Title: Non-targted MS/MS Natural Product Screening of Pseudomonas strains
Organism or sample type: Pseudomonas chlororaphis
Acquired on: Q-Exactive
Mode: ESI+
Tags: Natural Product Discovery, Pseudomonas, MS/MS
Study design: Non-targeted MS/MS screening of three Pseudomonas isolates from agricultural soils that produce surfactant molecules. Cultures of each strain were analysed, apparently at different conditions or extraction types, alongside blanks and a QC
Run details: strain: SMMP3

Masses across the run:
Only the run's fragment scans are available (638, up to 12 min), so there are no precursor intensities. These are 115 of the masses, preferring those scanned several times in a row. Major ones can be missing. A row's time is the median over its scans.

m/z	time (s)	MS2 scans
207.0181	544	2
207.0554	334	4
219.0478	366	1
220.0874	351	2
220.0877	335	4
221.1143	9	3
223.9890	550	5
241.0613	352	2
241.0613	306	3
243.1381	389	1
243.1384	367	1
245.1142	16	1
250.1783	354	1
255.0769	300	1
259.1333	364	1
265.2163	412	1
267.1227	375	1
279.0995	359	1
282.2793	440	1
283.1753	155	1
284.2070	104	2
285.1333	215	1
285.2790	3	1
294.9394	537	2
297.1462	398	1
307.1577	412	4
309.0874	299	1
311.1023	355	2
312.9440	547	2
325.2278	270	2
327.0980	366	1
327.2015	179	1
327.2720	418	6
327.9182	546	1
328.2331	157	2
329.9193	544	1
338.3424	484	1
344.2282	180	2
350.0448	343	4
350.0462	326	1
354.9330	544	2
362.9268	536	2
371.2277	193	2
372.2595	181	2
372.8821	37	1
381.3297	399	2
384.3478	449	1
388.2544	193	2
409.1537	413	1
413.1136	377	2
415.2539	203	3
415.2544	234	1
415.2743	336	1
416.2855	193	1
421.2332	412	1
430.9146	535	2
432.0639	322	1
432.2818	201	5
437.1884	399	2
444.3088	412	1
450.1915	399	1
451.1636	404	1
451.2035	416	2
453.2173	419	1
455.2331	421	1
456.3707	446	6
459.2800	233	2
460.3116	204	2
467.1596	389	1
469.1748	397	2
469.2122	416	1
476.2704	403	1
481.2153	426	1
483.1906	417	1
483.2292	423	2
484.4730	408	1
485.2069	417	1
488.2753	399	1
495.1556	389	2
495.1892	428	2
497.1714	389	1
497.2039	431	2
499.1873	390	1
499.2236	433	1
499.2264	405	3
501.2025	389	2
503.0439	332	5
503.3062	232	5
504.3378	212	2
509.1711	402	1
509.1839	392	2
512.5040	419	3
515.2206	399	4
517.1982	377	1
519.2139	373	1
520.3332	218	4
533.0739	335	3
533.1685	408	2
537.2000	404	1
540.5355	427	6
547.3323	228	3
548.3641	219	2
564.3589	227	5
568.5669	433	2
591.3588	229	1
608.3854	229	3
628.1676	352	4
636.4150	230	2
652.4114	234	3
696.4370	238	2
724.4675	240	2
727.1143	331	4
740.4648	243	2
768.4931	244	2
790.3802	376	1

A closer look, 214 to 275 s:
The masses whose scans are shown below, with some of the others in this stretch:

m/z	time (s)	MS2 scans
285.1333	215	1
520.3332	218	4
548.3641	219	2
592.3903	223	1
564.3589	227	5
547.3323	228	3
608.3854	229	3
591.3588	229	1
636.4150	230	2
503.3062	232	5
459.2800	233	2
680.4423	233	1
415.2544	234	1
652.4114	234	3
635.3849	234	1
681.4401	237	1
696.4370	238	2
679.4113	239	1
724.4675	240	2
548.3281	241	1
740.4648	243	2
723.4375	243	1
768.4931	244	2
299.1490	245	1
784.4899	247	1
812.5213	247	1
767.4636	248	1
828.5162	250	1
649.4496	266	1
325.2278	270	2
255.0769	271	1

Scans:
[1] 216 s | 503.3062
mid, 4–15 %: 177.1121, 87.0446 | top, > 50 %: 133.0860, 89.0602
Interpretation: [M+H]+, C22H46O12, OCCOCCOCCOCCOCCOCCOCCOCCOCCOCCOCCO, undecaethylene glycol [level 2]. Belongs to Organic oxygen compounds / Organooxygen compounds.
Assigned peaks:
87.0446: C4H7O2+
89.0602: C4H9O2+
133.0860: C6H13O3+
177.1121: C8H17O4+

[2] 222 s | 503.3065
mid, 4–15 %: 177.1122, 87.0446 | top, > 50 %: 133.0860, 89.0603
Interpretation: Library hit: undecaethylene glycol; C22H46O12; [M+H]+; OCCOCCOCCOCCOCCOCCOCCOCCOCCOCCOCCO. No standard was run, so an isomer is possible. Compound class: Organic oxygen compounds > Organooxygen compounds.
Assigned peaks:
87.0446: C4H7O2+
89.0603: C4H9O2+
133.0860: C6H13O3+
177.1122: C8H17O4+

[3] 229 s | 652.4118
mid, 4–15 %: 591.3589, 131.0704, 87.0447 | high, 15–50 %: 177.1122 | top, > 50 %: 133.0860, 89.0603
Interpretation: Tentative: HO-PEG14-OH (C28H58O15, [M+NH4]+), O(CCOCCOCCOCCOCCO)CCOCCOCCOCCOCCOCCOCCOCCOCCO, or a close isomer.
Assigned peaks:
87.0447: C4H7O2+
89.0603: C4H9O2+
131.0704: C6H11O3+
133.0860: C6H13O3+
177.1122: C8H17O4+

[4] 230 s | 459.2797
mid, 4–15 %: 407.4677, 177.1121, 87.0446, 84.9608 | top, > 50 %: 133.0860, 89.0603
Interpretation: C20H42O11, seen as [M+H]+; assigned to decaethylene glycol, OCCOCCOCCOCCOCCOCCOCCOCCOCCOCCO. Confidence 0.90. Class: Organooxygen compounds.
Assigned peaks:
87.0446: C4H7O2+
89.0603: C4H9O2+
133.0860: C6H13O3+
177.1121: C8H17O4+
Ranked candidates for C20H42O11 [M+H]+:
decaethylene glycol, OCCOCCOCCOCCOCCOCCOCCOCCOCCOCCO 0.90
something else 0.10

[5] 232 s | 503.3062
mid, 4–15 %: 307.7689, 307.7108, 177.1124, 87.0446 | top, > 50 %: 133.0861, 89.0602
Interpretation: Level 2: undecaethylene glycol | C22H46O12 | [M+H]+ | OCCOCCOCCOCCOCCOCCOCCOCCOCCOCCOCCO. Belongs to Organic oxygen compounds > Organooxygen compounds.
Assigned peaks:
87.0446: C4H7O2+
89.0602: C4H9O2+
133.0861: C6H13O3+
177.1124: C8H17O4+

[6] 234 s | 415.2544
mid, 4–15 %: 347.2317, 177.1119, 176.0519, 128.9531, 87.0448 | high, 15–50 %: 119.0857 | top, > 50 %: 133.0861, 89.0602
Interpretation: Likely Nonaethylene glycol, OCCOCCOCCOCCOCCOCCOCCOCCOCCO (C18H38O10, [M+H]+). Confidence 0.88. Class: Organooxygen compounds.
Assigned peaks:
87.0448: C4H7O2+
89.0602: C4H9O2+
119.0857: C9H11+
133.0861: C6H13O3+
177.1119: C8H17O4+
Ranked candidates for C18H38O10 [M+H]+:
Nonaethylene glycol, OCCOCCOCCOCCOCCOCCOCCOCCOCCO 0.88
something else 0.12

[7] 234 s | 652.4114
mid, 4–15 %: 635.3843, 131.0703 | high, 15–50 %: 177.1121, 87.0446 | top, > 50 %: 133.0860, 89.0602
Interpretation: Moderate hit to HO-PEG14-OH, OCCOCCOCCOCCOCCOCCOCCOCCOCCOCCOCCOCCOCCOCCO; C28H58O15 as [M+NH4]+. The formula is firmer than the structure.
Assigned peaks:
87.0446: C4H7O2+
89.0602: C4H9O2+
131.0703: C6H11O3+
133.0860: C6H13O3+
177.1121: C8H17O4+

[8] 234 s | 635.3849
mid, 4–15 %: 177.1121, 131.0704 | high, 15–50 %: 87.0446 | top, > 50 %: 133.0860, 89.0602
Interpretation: Comes out with scan 3, and the two masses fit one molecule, C28H58O15, as [M+NH4]+ there and [M+H]+ here. Likely HO-PEG14-OH, OCCOCCOCCOCCOCCOCCOCCOCCOCCOCCOCCOCCOCCOCCO (C28H58O15, [M+H]+). Confidence 0.83. Class: Organooxygen compounds.
Assigned peaks:
87.0446: C4H7O2+
89.0602: C4H9O2+
131.0704: C6H11O3+
133.0860: C6H13O3+
177.1121: C8H17O4+
Ranked candidates for C28H58O15 [M+H]+:
HO-PEG14-OH, OCCOCCOCCOCCOCCOCCOCCOCCOCCOCCOCCOCCOCCOCCO 0.83
something else 0.17

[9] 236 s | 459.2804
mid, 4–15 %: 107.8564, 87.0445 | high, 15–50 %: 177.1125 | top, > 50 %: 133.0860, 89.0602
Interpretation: C20H42O11, seen as [M+H]+; assigned to decaethylene glycol, OCCOCCOCCOCCOCCOCCOCCOCCOCCOCCO. Confidence 0.92. Class: Organooxygen compounds.
Assigned peaks:
87.0445: C4H7O2+
89.0602: C4H9O2+
133.0860: C6H13O3+
177.1125: C8H17O4+
Ranked candidates for C20H42O11 [M+H]+:
decaethylene glycol, OCCOCCOCCOCCOCCOCCOCCOCCOCCOCCO 0.92
something else 0.08

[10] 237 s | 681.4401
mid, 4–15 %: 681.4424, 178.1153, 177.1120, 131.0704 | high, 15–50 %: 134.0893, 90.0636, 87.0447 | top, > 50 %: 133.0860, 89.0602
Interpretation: No confident formula. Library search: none.

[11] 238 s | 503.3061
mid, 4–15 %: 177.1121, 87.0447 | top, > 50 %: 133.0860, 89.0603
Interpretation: undecaethylene glycol, C22H46O12, [M+H]+, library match (level 2). SMILES OCCOCCOCCOCCOCCOCCOCCOCCOCCOCCOCCO. (Organic oxygen compounds > Organooxygen compounds).
Assigned peaks:
87.0447: C4H7O2+
89.0603: C4H9O2+
133.0860: C6H13O3+
177.1121: C8H17O4+

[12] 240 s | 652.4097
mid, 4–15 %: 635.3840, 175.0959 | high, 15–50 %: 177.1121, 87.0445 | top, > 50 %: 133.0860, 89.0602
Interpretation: Comes out with scan 8, and together they fit one molecule, C28H58O15, as [M+H]+ there and [M+NH4]+ here. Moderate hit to HO-PEG14-OH, OCCOCCOCCOCCOCCOCCOCCOCCOCCOCCOCCOCCOCCOCCO; C28H58O15 as [M+NH4]+. The formula is firmer than the structure.
Assigned peaks:
87.0445: C4H7O2+
89.0602: C4H9O2+
133.0860: C6H13O3+
177.1121: C8H17O4+

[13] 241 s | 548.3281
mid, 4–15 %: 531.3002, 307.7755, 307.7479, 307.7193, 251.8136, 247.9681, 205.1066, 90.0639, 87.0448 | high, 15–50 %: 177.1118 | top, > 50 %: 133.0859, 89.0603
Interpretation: Ion formula probably C23H50NO13+. The call may need more than this one scan. Confidence 0.70.
Assigned peaks:
87.0448: C4H7O2+
89.0603: C4H9O2+
133.0859: C6H13O3+
177.1118: C8H17O4+
Ranked candidates for C23H46O13 [M+NH4]+:
O=COCCOCCOCCOCCOCCOCCOCCOCCOCCOCCOCCO (in silico) 0.12
something else 0.88

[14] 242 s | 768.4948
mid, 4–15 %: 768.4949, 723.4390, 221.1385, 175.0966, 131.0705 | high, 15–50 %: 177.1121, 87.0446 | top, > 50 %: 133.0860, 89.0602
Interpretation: Ion C34H74NO17+, likely [M+NH4]+ of C34H70O17; structure open. Confidence 0.90. Class: Organooxygen compounds.
Assigned peaks:
87.0446: C4H7O2+
89.0602: C4H9O2+
131.0705: C6H11O3+
133.0860: C6H13O3+
175.0966: C8H15O4+
177.1121: C8H17O4+
221.1385: C10H21O5+
723.4390: C32H67O17+ (loss of C2H7N)
768.4949: C34H74NO17+ (precursor)
Ranked candidates for C34H70O17 [M+NH4]+:
CCC(CO)(COCCOCCOCCOCCOCCOCCOCCO)COCCOCCOCCOCCOCCOCCOCCO (in silico) 0.07
CCC(COCCOCCOCCOCCO)(COCCOCCOCCOCCOCCO)COCCOCCOCCOCCOCCO (in silico) 0.04
something else 0.89

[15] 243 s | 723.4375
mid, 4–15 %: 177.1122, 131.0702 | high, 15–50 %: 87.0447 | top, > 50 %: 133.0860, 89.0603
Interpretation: C32H66O17, seen as [M+H]+; assigned to HO-PEG16-OH, OCCOCCOCCOCCOCCOCCOCCOCCOCCOCCOCCOCCOCCOCCOCCOCCO. Confidence 0.95. Class: Organooxygen compounds.
Assigned peaks:
87.0447: C4H7O2+
89.0603: C4H9O2+
131.0702: C6H11O3+
133.0860: C6H13O3+
177.1122: C8H17O4+
Ranked candidates for C32H66O17 [M+H]+:
HO-PEG16-OH, OCCOCCOCCOCCOCCOCCOCCOCCOCCOCCOCCOCCOCCOCCOCCOCCO 0.95
something else 0.05

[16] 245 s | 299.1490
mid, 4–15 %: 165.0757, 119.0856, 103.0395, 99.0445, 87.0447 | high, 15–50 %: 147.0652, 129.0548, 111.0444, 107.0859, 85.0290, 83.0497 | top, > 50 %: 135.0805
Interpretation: Ion C15H23O6+, likely [M+H]+ of C15H22O6; structure open. Confidence 0.98.
Assigned peaks:
83.0497: C5H7O+
85.0290: C4H5O2+
87.0447: C4H7O2+
99.0445: C5H7O2+
103.0395: C4H7O3+
107.0859: C8H11+
111.0444: C6H7O2+
119.0856: C9H11+
129.0548: C6H9O3+
135.0805: C9H11O+
147.0652: C6H11O4+
165.0757: C6H13O5+
Ranked candidates for C15H22O6 [M+H]+:
Cc1ccc(C2OCC(O)C(C(O)C(O)CO)O2)cc1C 0.11
Cc1ccc(C2OC(CO)C(O)C(C(O)CO)O2)cc1C 0.08
Cc1ccc(C2OCC(O)C(C(O)C(O)CO)O2)c(C)c1 0.06
something else 0.75

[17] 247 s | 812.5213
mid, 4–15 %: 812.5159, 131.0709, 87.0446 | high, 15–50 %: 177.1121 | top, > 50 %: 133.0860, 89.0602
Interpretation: Ion C36H78NO18+, likely [M+NH4]+ of C36H74O18; structure open. Confidence 0.89. Class: Organooxygen compounds.
Assigned peaks:
87.0446: C4H7O2+
89.0602: C4H9O2+
131.0709: C6H11O3+
133.0860: C6H13O3+
177.1121: C8H17O4+
812.5159: C36H78NO18+ (precursor)

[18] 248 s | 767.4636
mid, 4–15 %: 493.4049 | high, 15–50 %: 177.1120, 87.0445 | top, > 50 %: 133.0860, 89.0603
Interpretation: Likely HO-PEG17-OH, OCCOCCOCCOCCOCCOCCOCCOCCOCCOCCOCCOCCOCCOCCOCCOCCOCCO (C34H70O18, [M+H]+). Confidence 0.80. Class: Organooxygen compounds.
Assigned peaks:
87.0445: C4H7O2+
89.0603: C4H9O2+
133.0860: C6H13O3+
177.1120: C8H17O4+
Ranked candidates for C34H70O18 [M+H]+:
HO-PEG17-OH, OCCOCCOCCOCCOCCOCCOCCOCCOCCOCCOCCOCCOCCOCCOCCOCCOCCO 0.80
something else 0.20

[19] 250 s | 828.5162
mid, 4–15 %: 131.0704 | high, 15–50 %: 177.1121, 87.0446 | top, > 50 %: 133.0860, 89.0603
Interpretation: Likely OCCOCCOCCOCCOCCOCCOCCOCCOCCOCCOCCOCCOCCOCCOCCOCCOCCOCCO (C36H74O19, [M+NH4]+). Confidence 0.70. Class: Organooxygen compounds.
Assigned peaks:
87.0446: C4H7O2+
89.0603: C4H9O2+
131.0704: C6H11O3+
133.0860: C6H13O3+
177.1121: C8H17O4+
Ranked candidates for C36H74O19 [M+NH4]+:
OCCOCCOCCOCCOCCOCCOCCOCCOCCOCCOCCOCCOCCOCCOCCOCCOCCOCCO 0.70
something else 0.30

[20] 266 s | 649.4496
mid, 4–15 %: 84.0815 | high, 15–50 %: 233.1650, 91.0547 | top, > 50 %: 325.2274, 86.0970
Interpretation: The ion at 325.2274 would be the monomer if this is a proton-bound dimer. No confident formula. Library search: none.

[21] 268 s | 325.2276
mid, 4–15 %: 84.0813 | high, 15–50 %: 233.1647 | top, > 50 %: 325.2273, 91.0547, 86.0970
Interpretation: C21H29N2O, seen as [M]+. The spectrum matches Denatonium, CC[N+](CC)(CC(=O)Nc1c(C)cccc1C)Cc1ccccc1 (MSI level 2). Compound class: Carboxylic acids and derivatives.
Assigned peaks:
84.0813: C5H10N+
86.0970: C5H12N+
91.0547: C7H7+ benzyl/tropylium
233.1647: C14H21N2O+ (loss of C7H8)
325.2273: C21H29N2O+ (precursor)

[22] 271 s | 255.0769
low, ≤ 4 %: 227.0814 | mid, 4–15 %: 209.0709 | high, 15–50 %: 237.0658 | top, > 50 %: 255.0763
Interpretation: Ion C14H11N2O3+, likely [M+H]+ of C14H10N2O3; structure open. Confidence 0.97.
Assigned peaks:
209.0709: C13H9N2O+ (loss of CH2O2)
227.0814: C13H11N2O2+ (loss of CO)
237.0658: C14H9N2O2+ (loss of H2O)
255.0763: C14H11N2O3+ (precursor)
Ranked candidates for C14H10N2O3 [M+H]+:
6-(hydroxymethyl)phenazine-1-carboxylic acid, O=C(O)c1cccc2nc3c(CO)cccc3nc12 0.23
something else 0.77

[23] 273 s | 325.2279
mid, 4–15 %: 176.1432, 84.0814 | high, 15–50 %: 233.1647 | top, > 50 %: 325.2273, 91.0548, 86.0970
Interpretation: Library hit: Denatonium; C21H29N2O; [M]+; c1ccc(C[N+](CC)(CC)CC(=O)Nc2c(C)cccc2C)cc1. Class: Organic acids and derivatives / Carboxylic acids and derivatives.
Assigned peaks:
84.0814: C5H10N+
86.0970: C5H12N+
91.0548: C7H7+ benzyl/tropylium
233.1647: C14H21N2O+ (loss of C7H8)
325.2273: C21H29N2O+ (precursor)

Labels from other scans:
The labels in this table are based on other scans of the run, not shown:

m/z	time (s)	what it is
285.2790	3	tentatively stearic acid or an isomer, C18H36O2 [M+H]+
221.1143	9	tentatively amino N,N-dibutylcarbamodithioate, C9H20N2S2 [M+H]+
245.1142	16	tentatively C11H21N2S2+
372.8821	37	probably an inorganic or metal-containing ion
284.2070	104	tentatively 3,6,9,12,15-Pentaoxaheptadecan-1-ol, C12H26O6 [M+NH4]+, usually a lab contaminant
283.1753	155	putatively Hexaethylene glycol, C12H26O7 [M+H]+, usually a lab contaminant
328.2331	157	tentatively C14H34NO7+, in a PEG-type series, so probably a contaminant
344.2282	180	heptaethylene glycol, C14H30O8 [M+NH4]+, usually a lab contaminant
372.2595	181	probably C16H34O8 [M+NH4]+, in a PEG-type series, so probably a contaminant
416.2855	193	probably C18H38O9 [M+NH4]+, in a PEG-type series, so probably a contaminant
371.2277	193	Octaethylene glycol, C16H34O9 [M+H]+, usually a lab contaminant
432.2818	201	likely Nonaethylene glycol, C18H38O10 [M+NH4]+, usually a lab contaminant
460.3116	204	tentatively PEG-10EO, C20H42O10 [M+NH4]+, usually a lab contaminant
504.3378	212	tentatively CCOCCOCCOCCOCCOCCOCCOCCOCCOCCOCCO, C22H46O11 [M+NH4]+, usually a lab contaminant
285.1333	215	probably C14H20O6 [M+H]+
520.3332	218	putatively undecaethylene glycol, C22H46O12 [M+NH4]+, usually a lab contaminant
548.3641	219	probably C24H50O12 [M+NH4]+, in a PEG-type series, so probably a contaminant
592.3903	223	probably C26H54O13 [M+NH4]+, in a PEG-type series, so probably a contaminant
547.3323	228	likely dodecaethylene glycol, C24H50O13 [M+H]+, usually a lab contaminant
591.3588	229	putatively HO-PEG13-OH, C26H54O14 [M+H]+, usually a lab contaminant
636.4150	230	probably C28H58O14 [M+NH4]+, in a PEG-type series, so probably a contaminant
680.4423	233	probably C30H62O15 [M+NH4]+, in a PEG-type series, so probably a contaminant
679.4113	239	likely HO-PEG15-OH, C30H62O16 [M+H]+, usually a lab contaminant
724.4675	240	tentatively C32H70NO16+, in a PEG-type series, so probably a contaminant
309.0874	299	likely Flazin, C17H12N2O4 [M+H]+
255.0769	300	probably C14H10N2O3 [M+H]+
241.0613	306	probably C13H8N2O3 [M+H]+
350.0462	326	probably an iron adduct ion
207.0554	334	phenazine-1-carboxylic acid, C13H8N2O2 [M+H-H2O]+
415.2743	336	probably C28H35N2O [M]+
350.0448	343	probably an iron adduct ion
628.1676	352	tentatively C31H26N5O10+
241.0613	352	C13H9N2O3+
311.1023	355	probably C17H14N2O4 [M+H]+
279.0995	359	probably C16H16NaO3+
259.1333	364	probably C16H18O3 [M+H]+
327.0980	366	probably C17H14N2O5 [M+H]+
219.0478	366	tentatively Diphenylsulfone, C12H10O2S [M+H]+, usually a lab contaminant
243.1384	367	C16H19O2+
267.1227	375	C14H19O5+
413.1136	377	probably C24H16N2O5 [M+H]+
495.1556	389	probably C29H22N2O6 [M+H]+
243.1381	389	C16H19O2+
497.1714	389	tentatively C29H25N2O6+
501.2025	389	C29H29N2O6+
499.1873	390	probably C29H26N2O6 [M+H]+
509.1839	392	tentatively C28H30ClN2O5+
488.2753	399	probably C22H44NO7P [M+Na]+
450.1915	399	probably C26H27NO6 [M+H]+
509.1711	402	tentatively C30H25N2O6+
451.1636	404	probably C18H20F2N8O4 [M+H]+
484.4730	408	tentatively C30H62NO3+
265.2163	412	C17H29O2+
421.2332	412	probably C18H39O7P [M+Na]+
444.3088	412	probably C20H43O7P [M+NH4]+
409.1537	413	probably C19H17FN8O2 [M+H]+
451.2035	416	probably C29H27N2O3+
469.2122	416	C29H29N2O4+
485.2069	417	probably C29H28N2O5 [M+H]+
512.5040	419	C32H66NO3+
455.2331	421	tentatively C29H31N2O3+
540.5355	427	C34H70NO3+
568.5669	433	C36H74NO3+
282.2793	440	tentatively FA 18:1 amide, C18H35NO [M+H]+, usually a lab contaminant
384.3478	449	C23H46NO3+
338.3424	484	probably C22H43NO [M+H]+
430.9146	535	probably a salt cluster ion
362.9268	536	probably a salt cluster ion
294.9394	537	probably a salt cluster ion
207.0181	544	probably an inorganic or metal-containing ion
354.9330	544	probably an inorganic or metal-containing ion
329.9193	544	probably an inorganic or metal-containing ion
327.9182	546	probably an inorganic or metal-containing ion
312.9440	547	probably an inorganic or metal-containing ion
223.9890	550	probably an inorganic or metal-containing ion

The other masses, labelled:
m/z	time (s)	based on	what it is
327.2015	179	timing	probably [M+H]+ of the molecule that gives 344.2282 (heptaethylene glycol), usually a lab contaminant
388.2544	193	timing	probably [M+NH4]+ of the molecule that gives 371.2277 (Octaethylene glycol), usually a lab contaminant
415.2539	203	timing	probably [M+H]+ of the molecule that gives 432.2818 (likely Nonaethylene glycol), usually a lab contaminant
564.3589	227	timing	probably [M+NH4]+ of the molecule that gives 547.3323 (likely dodecaethylene glycol), usually a lab contaminant
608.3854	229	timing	probably [M+NH4]+ of the molecule that gives 591.3588 (putatively HO-PEG13-OH), usually a lab contaminant
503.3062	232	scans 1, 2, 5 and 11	putatively undecaethylene glycol, C22H46O12 [M+H]+, usually a lab contaminant
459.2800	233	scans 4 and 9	decaethylene glycol, C20H42O11 [M+H]+, usually a lab contaminant
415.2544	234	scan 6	likely Nonaethylene glycol, C18H38O10 [M+H]+, usually a lab contaminant
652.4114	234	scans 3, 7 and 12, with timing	probably [M+NH4]+ of the molecule that gives 635.3849 (likely HO-PEG14-OH), usually a lab contaminant
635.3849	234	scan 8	likely HO-PEG14-OH, C28H58O15 [M+H]+, usually a lab contaminant
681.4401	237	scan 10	unknown
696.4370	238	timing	probably [M+NH4]+ of the molecule that gives 679.4113 (likely HO-PEG15-OH), usually a lab contaminant
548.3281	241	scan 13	tentatively C23H50NO13+
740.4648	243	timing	probably [M+NH4]+ of the molecule that gives 723.4375 (HO-PEG16-OH), usually a lab contaminant
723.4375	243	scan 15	HO-PEG16-OH, C32H66O17 [M+H]+, usually a lab contaminant
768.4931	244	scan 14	probably C34H70O17 [M+NH4]+, in a PEG-type series, so probably a contaminant
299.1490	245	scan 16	probably C15H22O6 [M+H]+
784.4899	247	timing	probably [M+NH4]+ of the molecule that gives 767.4636 (likely HO-PEG17-OH), usually a lab contaminant
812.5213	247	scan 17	probably C36H74O18 [M+NH4]+, in a PEG-type series, so probably a contaminant
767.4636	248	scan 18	likely HO-PEG17-OH, C34H70O18 [M+H]+, usually a lab contaminant
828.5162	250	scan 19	likely OCCOCCOCCOCCOCCOCCOCCOCCOCCOCCOCCOCCOCCOCCOCCOCCOCCOCCO, C36H74O19 [M+NH4]+, usually a lab contaminant
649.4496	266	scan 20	unknown
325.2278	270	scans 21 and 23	putatively Denatonium, C21H29N2O [M]+, usually a lab contaminant
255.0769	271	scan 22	probably C14H10N2O3 [M+H]+
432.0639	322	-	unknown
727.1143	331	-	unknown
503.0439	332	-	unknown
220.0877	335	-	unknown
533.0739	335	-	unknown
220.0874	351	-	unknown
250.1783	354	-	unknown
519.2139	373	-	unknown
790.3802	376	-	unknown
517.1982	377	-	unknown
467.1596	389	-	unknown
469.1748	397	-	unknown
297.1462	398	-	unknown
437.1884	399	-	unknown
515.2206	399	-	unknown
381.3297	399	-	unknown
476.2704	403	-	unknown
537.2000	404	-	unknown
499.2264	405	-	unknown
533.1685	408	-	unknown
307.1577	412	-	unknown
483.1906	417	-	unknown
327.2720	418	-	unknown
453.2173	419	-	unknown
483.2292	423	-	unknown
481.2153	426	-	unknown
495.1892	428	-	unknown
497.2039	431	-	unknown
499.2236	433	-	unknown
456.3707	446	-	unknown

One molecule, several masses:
- At 180 s, 2 masses probably come from one molecule, heptaethylene glycol (C14H30O8), usually a lab contaminant: 344.2282 [M+NH4]+ and 327.2015 [M+H]+.
- At 193 s, 2 masses probably come from one molecule, Octaethylene glycol (C16H34O9), usually a lab contaminant: 371.2277 [M+H]+ and 388.2544 [M+NH4]+.
- At 201 s, 2 masses probably come from one molecule, likely Nonaethylene glycol (C18H38O10), usually a lab contaminant: 432.2818 [M+NH4]+ and 415.2539 [M+H]+.
- At 228 s, 2 masses probably come from one molecule, likely dodecaethylene glycol (C24H50O13), usually a lab contaminant: 547.3323 [M+H]+ and 564.3589 [M+NH4]+.
- At 229 s, 2 masses probably come from one molecule, putatively HO-PEG13-OH (C26H54O14), usually a lab contaminant: 591.3588 [M+H]+ and 608.3854 [M+NH4]+.
- At 234 s, 2 masses probably come from one molecule, likely HO-PEG14-OH (C28H58O15), usually a lab contaminant: 635.3849 [M+H]+ and 652.4114 [M+NH4]+.
- At 239 s, 2 masses probably come from one molecule, likely HO-PEG15-OH (C30H62O16), usually a lab contaminant: 679.4113 [M+H]+ and 696.4370 [M+NH4]+.
- At 243 s, 2 masses probably come from one molecule, HO-PEG16-OH (C32H66O17), usually a lab contaminant: 723.4375 [M+H]+ and 740.4648 [M+NH4]+.
- At 248 s, 2 masses probably come from one molecule, likely HO-PEG17-OH (C34H70O18), usually a lab contaminant: 767.4636 [M+H]+ and 784.4899 [M+NH4]+.